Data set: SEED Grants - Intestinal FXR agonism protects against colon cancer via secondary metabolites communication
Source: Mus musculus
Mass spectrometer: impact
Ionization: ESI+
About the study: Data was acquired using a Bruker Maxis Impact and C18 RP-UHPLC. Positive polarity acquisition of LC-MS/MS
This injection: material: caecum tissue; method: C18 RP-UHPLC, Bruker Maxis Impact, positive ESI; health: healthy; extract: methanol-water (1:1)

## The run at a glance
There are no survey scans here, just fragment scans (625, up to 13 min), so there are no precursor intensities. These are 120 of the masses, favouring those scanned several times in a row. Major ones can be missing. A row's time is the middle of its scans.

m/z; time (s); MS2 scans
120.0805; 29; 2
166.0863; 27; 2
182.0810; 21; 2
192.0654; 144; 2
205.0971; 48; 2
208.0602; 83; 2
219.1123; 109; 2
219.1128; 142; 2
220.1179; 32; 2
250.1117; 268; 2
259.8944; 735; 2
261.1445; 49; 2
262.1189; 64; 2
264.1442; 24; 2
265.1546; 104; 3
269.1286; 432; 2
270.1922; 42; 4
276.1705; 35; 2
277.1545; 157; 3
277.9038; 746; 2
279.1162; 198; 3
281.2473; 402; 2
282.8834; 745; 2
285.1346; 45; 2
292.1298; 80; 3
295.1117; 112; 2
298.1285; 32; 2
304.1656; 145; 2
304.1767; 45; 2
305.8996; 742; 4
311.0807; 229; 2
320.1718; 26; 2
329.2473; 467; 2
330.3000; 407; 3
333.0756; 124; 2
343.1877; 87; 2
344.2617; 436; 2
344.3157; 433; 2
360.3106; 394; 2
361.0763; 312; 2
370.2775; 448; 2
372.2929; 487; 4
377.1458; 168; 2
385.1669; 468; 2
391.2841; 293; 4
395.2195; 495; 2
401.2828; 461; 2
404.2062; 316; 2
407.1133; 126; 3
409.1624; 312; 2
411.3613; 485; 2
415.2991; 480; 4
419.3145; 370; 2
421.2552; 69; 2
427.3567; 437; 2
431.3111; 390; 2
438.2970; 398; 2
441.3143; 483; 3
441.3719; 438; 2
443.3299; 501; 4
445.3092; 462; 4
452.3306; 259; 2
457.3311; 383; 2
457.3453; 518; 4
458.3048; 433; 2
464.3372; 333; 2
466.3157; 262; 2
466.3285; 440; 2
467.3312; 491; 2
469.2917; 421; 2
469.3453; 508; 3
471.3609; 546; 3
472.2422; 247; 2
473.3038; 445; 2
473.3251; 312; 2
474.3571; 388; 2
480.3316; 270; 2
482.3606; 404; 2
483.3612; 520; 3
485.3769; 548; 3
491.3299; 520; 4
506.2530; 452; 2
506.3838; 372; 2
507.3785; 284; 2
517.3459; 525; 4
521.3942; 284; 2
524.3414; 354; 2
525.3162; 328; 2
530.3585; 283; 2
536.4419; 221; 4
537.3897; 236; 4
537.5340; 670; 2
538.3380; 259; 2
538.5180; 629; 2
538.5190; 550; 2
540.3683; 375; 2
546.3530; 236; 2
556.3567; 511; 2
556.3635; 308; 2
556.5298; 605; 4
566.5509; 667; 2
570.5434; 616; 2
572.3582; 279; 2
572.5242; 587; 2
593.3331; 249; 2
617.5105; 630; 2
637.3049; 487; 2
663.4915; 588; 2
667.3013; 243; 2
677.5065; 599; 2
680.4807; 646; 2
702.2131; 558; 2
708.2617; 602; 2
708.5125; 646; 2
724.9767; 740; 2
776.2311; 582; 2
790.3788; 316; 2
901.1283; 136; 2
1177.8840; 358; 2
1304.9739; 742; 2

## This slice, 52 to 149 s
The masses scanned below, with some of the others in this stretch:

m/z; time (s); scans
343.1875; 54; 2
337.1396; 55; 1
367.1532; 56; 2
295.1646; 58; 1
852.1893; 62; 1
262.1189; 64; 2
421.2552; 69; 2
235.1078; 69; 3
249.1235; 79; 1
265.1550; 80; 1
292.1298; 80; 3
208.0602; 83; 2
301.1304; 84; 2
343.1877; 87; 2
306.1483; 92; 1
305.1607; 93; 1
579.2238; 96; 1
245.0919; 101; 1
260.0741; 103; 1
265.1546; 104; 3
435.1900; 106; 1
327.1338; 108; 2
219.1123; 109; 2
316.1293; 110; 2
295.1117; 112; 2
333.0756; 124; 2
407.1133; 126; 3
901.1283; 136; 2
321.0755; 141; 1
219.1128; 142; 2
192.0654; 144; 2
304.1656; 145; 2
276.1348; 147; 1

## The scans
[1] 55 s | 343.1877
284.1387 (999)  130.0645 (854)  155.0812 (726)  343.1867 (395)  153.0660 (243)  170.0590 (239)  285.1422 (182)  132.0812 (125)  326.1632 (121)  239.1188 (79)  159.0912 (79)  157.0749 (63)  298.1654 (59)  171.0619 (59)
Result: [M+H]+ of C17H22N6O2; a weak lead is NC(N)=NCCCC1NC(=O)C(Cc2c[nH]c3ccccc23)NC1=O or something close to it. Likely class: Indoles and derivatives.
Peak formulas, by exact mass: 343.1867: C17H23N6O2+ precursor; 298.1654: C16H20N5O+ (CH3NO lost); 284.1387: C16H18N3O2+ (CH5N3 lost); 170.0590: C11H8NO+; 159.0912: C10H11N2+; 157.0749: C10H9N2+; 155.0812: C7H11N2O2+; 153.0660: C7H9N2O2+; 132.0812: C9H10N+; 130.0645: C9H8N+

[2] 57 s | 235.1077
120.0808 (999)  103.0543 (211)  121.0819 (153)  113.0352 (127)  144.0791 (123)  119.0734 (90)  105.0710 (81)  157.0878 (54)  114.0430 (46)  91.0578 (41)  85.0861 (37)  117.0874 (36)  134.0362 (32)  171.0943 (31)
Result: Ion formula probably C12H15N2O3+. This ion alone may not settle the call.
Peak formulas, by exact mass: 120.0808: C8H10N+; 113.0352: C4H5N2O2+; 103.0543: C8H7+

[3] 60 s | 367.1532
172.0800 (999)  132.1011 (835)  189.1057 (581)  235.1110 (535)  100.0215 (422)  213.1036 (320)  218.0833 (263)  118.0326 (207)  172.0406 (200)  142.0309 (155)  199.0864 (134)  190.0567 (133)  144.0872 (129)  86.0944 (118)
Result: Mass differences fit C5H8O4 to 235.1110.

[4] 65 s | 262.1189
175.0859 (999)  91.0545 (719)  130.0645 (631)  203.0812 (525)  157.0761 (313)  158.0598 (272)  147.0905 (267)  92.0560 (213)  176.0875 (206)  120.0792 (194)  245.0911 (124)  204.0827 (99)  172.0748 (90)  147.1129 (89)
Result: The ion is C13H16N3O3+.
Peak formulas, by exact mass: 245.0911: C13H13N2O3+ (NH3 lost); 203.0812: C11H11N2O2+ (C2H5NO lost); 175.0859: C10H11N2O+ (C3H5NO2 lost); 172.0748: C11H10NO+ (C2H6N2O2 lost); 158.0598: C10H8NO+; 157.0761: C10H9N2+; 147.0905: C9H11N2+; 130.0645: C9H8N+; 91.0545: C7H7+
Structure candidates for C13H12N2O3 [M+NH4]+, most likely first: 1-acetyl-3-benzylidenepiperazine-2,5-dione, CC(=O)N1CC(=O)NC(=Cc2ccccc2)C1=O (0.15); none of these (0.85)

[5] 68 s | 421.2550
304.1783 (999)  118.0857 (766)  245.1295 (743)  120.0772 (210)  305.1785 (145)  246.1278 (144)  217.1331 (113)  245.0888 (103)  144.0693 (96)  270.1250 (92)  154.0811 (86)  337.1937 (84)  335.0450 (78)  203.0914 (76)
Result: Small ions: 118.0857 C5H12NO2+.

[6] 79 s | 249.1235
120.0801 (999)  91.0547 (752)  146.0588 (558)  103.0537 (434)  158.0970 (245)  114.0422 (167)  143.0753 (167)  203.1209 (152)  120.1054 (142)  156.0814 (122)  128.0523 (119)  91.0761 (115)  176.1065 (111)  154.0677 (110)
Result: The ion is C13H17N2O3+. Likely class: Carboxylic acids and derivatives.
Peak formulas, by exact mass: 176.1065: C11H14NO+ (C2H3NO2 lost); 158.0970: C11H12N+ (C2H5NO3 lost); 156.0814: C11H10N+ (C2H7NO3 lost); 146.0588: C9H8NO+; 120.0801: C8H10N+; 103.0537: C8H7+; 91.0761: C4H11O2+; 91.0547: C7H7+
Structure candidates for C13H16N2O3 [M+H]+, most likely first: 2-oxo-5-phenyl-N-propyl-1,3-oxazolidine-3-carboxamide, CCCNC(=O)N1CC(c2ccccc2)OC1=O (0.27); none of these (0.73)

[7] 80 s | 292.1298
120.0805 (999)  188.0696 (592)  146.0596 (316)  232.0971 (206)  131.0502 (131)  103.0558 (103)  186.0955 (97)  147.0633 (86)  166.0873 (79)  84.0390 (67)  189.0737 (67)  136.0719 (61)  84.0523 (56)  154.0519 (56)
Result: Ion C14H18N3O4+, likely [M+H]+ of C14H17N3O4; structure open. A better scan would help confirm this.
Peak formulas, by exact mass: 232.0971: C13H14NO3+ (CH4N2O lost); 188.0696: C11H10NO2+; 146.0596: C9H8NO+; 136.0719: C3H10N3O3+; 120.0805: C8H10N+

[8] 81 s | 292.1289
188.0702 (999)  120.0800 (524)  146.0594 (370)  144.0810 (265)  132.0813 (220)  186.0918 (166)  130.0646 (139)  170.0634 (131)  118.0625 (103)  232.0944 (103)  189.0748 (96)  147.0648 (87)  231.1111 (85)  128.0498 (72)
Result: [M+H]+ of C14H17N3O4; a weak lead is NC(CO)C(=O)NC(Cc1c[nH]c2ccccc12)C(=O)O or something close to it. Likely class: Carboxylic acids and derivatives.
Peak formulas, by exact mass: 188.0702: C11H10NO2+; 186.0918: C12H12NO+; 146.0594: C9H8NO+; 144.0810: C10H10N+; 132.0813: C9H10N+; 130.0646: C9H8N+; 128.0498: C9H6N+; 120.0800: C8H10N+

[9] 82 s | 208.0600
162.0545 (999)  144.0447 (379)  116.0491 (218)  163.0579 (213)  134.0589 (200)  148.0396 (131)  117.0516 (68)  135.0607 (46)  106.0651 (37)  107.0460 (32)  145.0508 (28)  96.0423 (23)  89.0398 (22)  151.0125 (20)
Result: The ion is C10H10NO4+. This ion alone may not settle the call.
Peak formulas, by exact mass: 162.0545: C9H8NO2+ (CH2O2 lost); 148.0396: C8H6NO2+ (C2H4O2 lost); 144.0447: C9H6NO+ (CH2O2 + H2O lost); 134.0589: C8H8NO+ (C2H2O3 lost); 116.0491: C8H6N+ (C2H4O4 lost)

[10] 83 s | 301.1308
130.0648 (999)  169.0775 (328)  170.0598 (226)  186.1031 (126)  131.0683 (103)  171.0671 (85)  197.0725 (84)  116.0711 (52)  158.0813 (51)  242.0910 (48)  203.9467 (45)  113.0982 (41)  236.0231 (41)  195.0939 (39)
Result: Small ions: 158.0813 C7H12NO3+, 130.0648 C9H8N+. Commonly read as 130.0648 (indole methylene), though other structures fit.

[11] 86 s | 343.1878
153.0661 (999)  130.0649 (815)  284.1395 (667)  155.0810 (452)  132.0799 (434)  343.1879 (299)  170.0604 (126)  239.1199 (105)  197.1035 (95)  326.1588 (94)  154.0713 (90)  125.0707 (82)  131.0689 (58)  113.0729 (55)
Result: [M+H]+ of C17H22N6O2; a weak lead is NC(N)=NCCCC1NC(=O)C(Cc2c[nH]c3ccccc23)NC1=O or something close to it. Likely class: Indoles and derivatives.
Peak formulas, by exact mass: 343.1879: C17H23N6O2+ precursor; 284.1395: C16H18N3O2+ (CH5N3 lost); 197.1035: C8H13N4O2+; 170.0604: C11H8NO+; 155.0810: C7H11N2O2+; 153.0661: C7H9N2O2+; 132.0799: C9H10N+; 130.0649: C9H8N+; 125.0707: C6H9N2O+

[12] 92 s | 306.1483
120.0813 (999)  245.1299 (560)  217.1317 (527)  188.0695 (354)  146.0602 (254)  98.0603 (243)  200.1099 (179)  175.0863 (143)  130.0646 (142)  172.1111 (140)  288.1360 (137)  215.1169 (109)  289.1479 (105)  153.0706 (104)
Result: Small ions: 130.0646 C9H8N+, 98.0603 C5H8NO+.

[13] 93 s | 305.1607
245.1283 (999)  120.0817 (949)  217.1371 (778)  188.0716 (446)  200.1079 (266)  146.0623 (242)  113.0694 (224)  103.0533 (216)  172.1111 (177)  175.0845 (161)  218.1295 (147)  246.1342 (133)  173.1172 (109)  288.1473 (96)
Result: Likely 3-[(2S,5S)-5-benzyl-3,6-dioxopiperazin-2-yl]propylurea, NC(=O)NCCCC1NC(=O)C(Cc2ccccc2)NC1=O or a close isomer (C15H20N4O3, [M+H]+).

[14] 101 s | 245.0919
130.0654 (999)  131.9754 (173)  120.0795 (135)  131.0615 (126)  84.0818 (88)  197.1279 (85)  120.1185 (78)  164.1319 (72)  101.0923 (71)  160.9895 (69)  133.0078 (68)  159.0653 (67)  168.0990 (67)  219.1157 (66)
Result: Ion formula probably C13H13N2O3+.
Peak formulas, by exact mass: 130.0654: C9H8N+

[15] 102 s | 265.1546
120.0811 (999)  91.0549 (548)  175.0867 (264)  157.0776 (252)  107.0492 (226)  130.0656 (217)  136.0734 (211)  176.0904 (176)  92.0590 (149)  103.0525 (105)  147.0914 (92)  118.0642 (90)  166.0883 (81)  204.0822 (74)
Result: Ion C14H21N2O3+, likely [M+H]+ of C14H20N2O3; structure open.
Peak formulas, by exact mass: 175.0867: C10H11N2O+ (C4H10O2 lost); 147.0914: C9H11N2+; 130.0656: C9H8N+; 120.0811: C8H10N+; 118.0642: C8H8N+; 107.0492: C7H7O+; 91.0549: C7H7+

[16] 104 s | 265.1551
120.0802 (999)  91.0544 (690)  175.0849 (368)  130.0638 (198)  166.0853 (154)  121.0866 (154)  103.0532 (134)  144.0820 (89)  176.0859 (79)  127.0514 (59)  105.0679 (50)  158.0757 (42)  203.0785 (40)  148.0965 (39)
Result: Ion C14H21N2O3+, likely [M+H]+ of C14H20N2O3; structure open.
Peak formulas, by exact mass: 166.0853: C9H12NO2+ (C5H9NO lost); 121.0866: C5H13O3+; 120.0802: C8H10N+; 103.0532: C8H7+; 91.0544: C7H7+

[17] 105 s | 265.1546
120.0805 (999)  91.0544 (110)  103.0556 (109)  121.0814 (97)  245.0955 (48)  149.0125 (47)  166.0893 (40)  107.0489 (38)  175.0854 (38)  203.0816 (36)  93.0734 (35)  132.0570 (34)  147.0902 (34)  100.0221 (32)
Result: Ion C14H21N2O3+, likely [M+H]+ of C14H20N2O3; structure open. Likely class: Carboxylic acids and derivatives.
Peak formulas, by exact mass: 120.0805: C8H10N+; 91.0544: C7H7+
Structure candidates for C14H20N2O3 [M+H]+, most likely first: 2-(butylcarbamoylamino)-3-phenylpropanoic acid, CCCCNC(=O)NC(Cc1ccccc1)C(=O)O (0.16); none of these (0.84)

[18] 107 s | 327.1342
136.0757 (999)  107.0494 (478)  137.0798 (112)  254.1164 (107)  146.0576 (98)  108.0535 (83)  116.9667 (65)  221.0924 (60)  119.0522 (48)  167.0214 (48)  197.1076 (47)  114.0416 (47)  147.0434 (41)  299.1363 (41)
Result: Ion C18H19N2O4+, likely [M+H]+ of C18H18N2O4; structure open. Likely class: Carboxylic acids and derivatives.
Peak formulas, by exact mass: 254.1164: C16H16NO2+ (C2H3NO2 lost); 221.0924: C11H13N2O3+; 197.1076: C13H13N2+; 147.0434: C9H7O2+; 136.0757: C8H10NO+; 107.0494: C7H7O+
Structure candidates, most likely first: O=C1NC(Cc2ccc(O)cc2)C(=O)NC1Cc1ccc(O)cc1 as [M+H]+ (0.47); Tyr-Tyr, NC(Cc1ccc(O)cc1)C(=O)NC(Cc1ccc(O)cc1)C(=O)O as [M+H-H2O]+ (0.04); none of these (0.49)

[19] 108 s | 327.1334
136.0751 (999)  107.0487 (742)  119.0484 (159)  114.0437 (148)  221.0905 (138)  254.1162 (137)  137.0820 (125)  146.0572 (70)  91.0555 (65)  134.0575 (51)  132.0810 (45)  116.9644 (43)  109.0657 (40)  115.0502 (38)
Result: [M+H]+ of C18H18N2O4; a weak lead is O=C1NC(Cc2ccc(O)cc2)C(=O)NC1Cc1ccc(O)cc1 or something close to it. Likely class: Carboxylic acids and derivatives.
Peak formulas, by exact mass: 254.1162: C16H16NO2+ (C2H3NO2 lost); 136.0751: C8H10NO+; 132.0810: C9H10N+; 119.0484: C8H7O+; 107.0487: C7H7O+
Structure candidates for C18H18N2O4 [M+H]+, most likely first: O=C1NC(Cc2ccc(O)cc2)C(=O)NC1Cc1ccc(O)cc1 (0.42); none of these (0.58)

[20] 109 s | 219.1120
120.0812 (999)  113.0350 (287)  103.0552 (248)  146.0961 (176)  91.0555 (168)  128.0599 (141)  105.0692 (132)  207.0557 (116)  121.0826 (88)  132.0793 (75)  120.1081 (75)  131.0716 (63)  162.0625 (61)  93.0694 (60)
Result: Ion formula probably C12H15N2O2+. This ion alone may not settle the call.
Peak formulas, by exact mass: 146.0961: C10H12N+ (C2H3NO2 lost); 120.0812: C8H10N+ (C4H5NO2 lost); 113.0350: C4H5N2O2+; 105.0692: C8H9+; 93.0694: C7H9+

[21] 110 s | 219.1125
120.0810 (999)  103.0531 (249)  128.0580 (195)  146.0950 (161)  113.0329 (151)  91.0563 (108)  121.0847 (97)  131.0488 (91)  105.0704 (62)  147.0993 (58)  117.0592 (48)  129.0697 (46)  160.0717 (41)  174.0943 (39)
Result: The ion is C12H15N2O2+. This ion alone may not settle the call.
Peak formulas, by exact mass: 131.0488: C9H7O+ (C3H8N2O lost); 129.0697: C10H9+ (C2H6N2O2 lost); 120.0810: C8H10N+ (C4H5NO2 lost); 105.0704: C8H9+; 103.0531: C8H7+

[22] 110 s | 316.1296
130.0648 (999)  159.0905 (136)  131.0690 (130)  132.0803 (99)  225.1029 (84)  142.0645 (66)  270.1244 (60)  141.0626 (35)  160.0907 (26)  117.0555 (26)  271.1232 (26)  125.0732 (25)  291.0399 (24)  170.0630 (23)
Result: Ion formula probably C16H18N3O4+.
Peak formulas, by exact mass: 159.0905: C10H11N2+; 142.0645: C10H8N+; 132.0803: C9H10N+; 130.0648: C9H8N+

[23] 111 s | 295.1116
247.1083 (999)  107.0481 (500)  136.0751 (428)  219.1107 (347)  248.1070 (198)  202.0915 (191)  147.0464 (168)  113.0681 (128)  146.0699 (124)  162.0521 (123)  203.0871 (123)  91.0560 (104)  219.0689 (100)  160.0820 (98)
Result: Mass differences fit CH4S to 247.1083.

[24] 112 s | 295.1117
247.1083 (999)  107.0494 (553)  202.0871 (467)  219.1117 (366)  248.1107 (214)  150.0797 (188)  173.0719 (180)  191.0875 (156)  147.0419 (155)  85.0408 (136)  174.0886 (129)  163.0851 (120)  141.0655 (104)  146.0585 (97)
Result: Mass differences fit CH4S to 247.1083. Small ions: 141.0655 C6H9N2O2+, 107.0494 C7H7O+.

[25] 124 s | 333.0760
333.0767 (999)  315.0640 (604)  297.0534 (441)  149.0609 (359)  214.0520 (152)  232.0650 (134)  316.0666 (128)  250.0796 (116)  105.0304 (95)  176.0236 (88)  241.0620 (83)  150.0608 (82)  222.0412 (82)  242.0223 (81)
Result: Mass differences fit H2O to 315.0640, 2 H2O to 297.0534.

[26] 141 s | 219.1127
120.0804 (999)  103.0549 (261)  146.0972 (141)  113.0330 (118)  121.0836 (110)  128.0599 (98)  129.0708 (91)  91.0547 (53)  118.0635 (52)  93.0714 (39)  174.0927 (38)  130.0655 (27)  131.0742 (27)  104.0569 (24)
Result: Ion C12H15N2O2+, likely [M+H]+ of C12H14N2O2; structure open. Likely class: Carboxylic acids and derivatives. A better scan would help confirm this.
Peak formulas, by exact mass: 120.0804: C8H10N+ (C4H5NO2 lost); 103.0549: C8H7+; 91.0547: C7H7+
Structure candidates for C12H14N2O2 [M+H]+, most likely first: Cyclo(L-Phe-Ala), CC1NC(=O)C(Cc2ccccc2)NC1=O (0.40); none of these (0.60)

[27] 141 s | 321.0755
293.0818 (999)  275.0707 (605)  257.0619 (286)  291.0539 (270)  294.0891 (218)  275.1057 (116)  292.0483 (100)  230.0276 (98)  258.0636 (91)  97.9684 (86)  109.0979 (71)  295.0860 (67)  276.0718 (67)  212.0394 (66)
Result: Ion formula probably C19H13O5+.

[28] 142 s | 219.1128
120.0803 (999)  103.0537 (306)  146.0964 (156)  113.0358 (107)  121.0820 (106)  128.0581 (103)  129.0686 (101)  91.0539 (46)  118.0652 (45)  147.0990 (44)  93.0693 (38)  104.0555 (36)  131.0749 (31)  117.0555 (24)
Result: Ion C12H15N2O2+, likely [M+H]+ of C12H14N2O2; structure open. Likely class: Carboxylic acids and derivatives.
Peak formulas, by exact mass: 146.0964: C10H12N+ (C2H3NO2 lost); 120.0803: C8H10N+ (C4H5NO2 lost); 118.0652: C8H8N+; 103.0537: C8H7+; 91.0539: C7H7+
Structure candidates for C12H14N2O2 [M+H]+, most likely first: Cyclo(L-Phe-Ala), CC1NC(=O)C(Cc2ccccc2)NC1=O (0.15); none of these (0.85)

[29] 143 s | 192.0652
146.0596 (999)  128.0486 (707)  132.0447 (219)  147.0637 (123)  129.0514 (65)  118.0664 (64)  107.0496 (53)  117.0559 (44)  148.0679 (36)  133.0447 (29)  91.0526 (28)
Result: Level 2: (2-oxo-2,3-dihydro-1H-indol-3-yl)acetic acid | C10H9NO3 | [M+H]+ | O=C(O)CC1C(O)=Nc2ccccc21 Ambiguous: 2-oxo-1,2,3,4-tetrahydroquinoline-4-carboxylic acid (O=C1CC(C(=O)O)c2ccccc2N1) fits too.
Peak formulas, by exact mass: 146.0596: C9H8NO+ (CH2O2 lost); 132.0447: C8H6NO+ (C2H4O2 lost); 128.0486: C9H6N+ (CH2O2 + H2O lost)

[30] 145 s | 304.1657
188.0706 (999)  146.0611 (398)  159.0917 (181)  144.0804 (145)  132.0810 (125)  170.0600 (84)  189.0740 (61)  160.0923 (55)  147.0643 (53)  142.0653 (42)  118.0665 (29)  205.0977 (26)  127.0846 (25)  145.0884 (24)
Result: [M+H]+ of C16H21N3O3; a weak lead is Val-trp, CC(C)C(N)C(=O)NC(Cc1c[nH]c2ccccc12)C(=O)O or something close to it. Likely class: Carboxylic acids and derivatives.
Peak formulas, by exact mass: 188.0706: C11H10NO2+; 170.0600: C11H8NO+; 159.0917: C10H11N2+; 144.0804: C10H10N+; 142.0653: C10H8N+; 132.0810: C9H10N+

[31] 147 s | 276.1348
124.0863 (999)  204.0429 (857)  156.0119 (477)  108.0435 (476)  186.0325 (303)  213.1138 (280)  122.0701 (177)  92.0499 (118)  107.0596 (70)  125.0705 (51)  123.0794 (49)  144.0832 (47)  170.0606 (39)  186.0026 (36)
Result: Small ions: 125.0705 C6H9N2O+, 124.0863 C6H10N3+, 107.0596 C6H7N2+, 92.0499 C6H6N+.

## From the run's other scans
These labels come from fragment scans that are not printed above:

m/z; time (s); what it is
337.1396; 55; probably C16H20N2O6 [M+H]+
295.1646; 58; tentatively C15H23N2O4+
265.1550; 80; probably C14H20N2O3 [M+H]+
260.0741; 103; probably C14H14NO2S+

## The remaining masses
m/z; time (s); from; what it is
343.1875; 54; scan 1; tentatively NC(N)=NCCCC1NC(=O)C(Cc2c[nH]c3ccccc23)NC1=O or an isomer, C17H22N6O2 [M+H]+
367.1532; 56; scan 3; no label
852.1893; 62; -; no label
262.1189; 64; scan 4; C13H16N3O3+
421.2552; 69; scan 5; no label
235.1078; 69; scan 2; tentatively C12H15N2O3+
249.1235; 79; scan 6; C13H17N2O3+
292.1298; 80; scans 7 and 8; tentatively NC(CO)C(=O)NC(Cc1c[nH]c2ccccc12)C(=O)O or an isomer, C14H17N3O4 [M+H]+
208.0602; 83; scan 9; probably C10H10NO4+
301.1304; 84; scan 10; no label
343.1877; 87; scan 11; tentatively NC(N)=NCCCC1NC(=O)C(Cc2c[nH]c3ccccc23)NC1=O or an isomer, C17H22N6O2 [M+H]+
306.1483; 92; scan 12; no label
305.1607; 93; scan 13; likely 3-[(2S,5S)-5-benzyl-3,6-dioxopiperazin-2-yl]propylurea or an isomer, C15H20N4O3 [M+H]+
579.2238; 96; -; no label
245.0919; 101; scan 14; tentatively C13H13N2O3+
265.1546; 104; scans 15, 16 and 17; probably C14H20N2O3 [M+H]+
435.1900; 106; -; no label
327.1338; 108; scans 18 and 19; tentatively O=C1NC(Cc2ccc(O)cc2)C(=O)NC1Cc1ccc(O)cc1 or an isomer, C18H18N2O4 [M+H]+
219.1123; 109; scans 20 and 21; tentatively C12H15N2O2+
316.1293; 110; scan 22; tentatively C16H18N3O4+
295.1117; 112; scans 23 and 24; no label
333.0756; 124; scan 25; no label
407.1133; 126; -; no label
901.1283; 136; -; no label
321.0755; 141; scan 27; tentatively C19H13O5+
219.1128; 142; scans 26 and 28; probably C12H14N2O2 [M+H]+
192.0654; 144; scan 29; putatively (2-oxo-2,3-dihydro-1H-indol-3-yl)acetic acid or an isomer, C10H9NO3 [M+H]+
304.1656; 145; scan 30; tentatively Val-trp or an isomer, C16H21N3O3 [M+H]+
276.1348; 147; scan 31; no label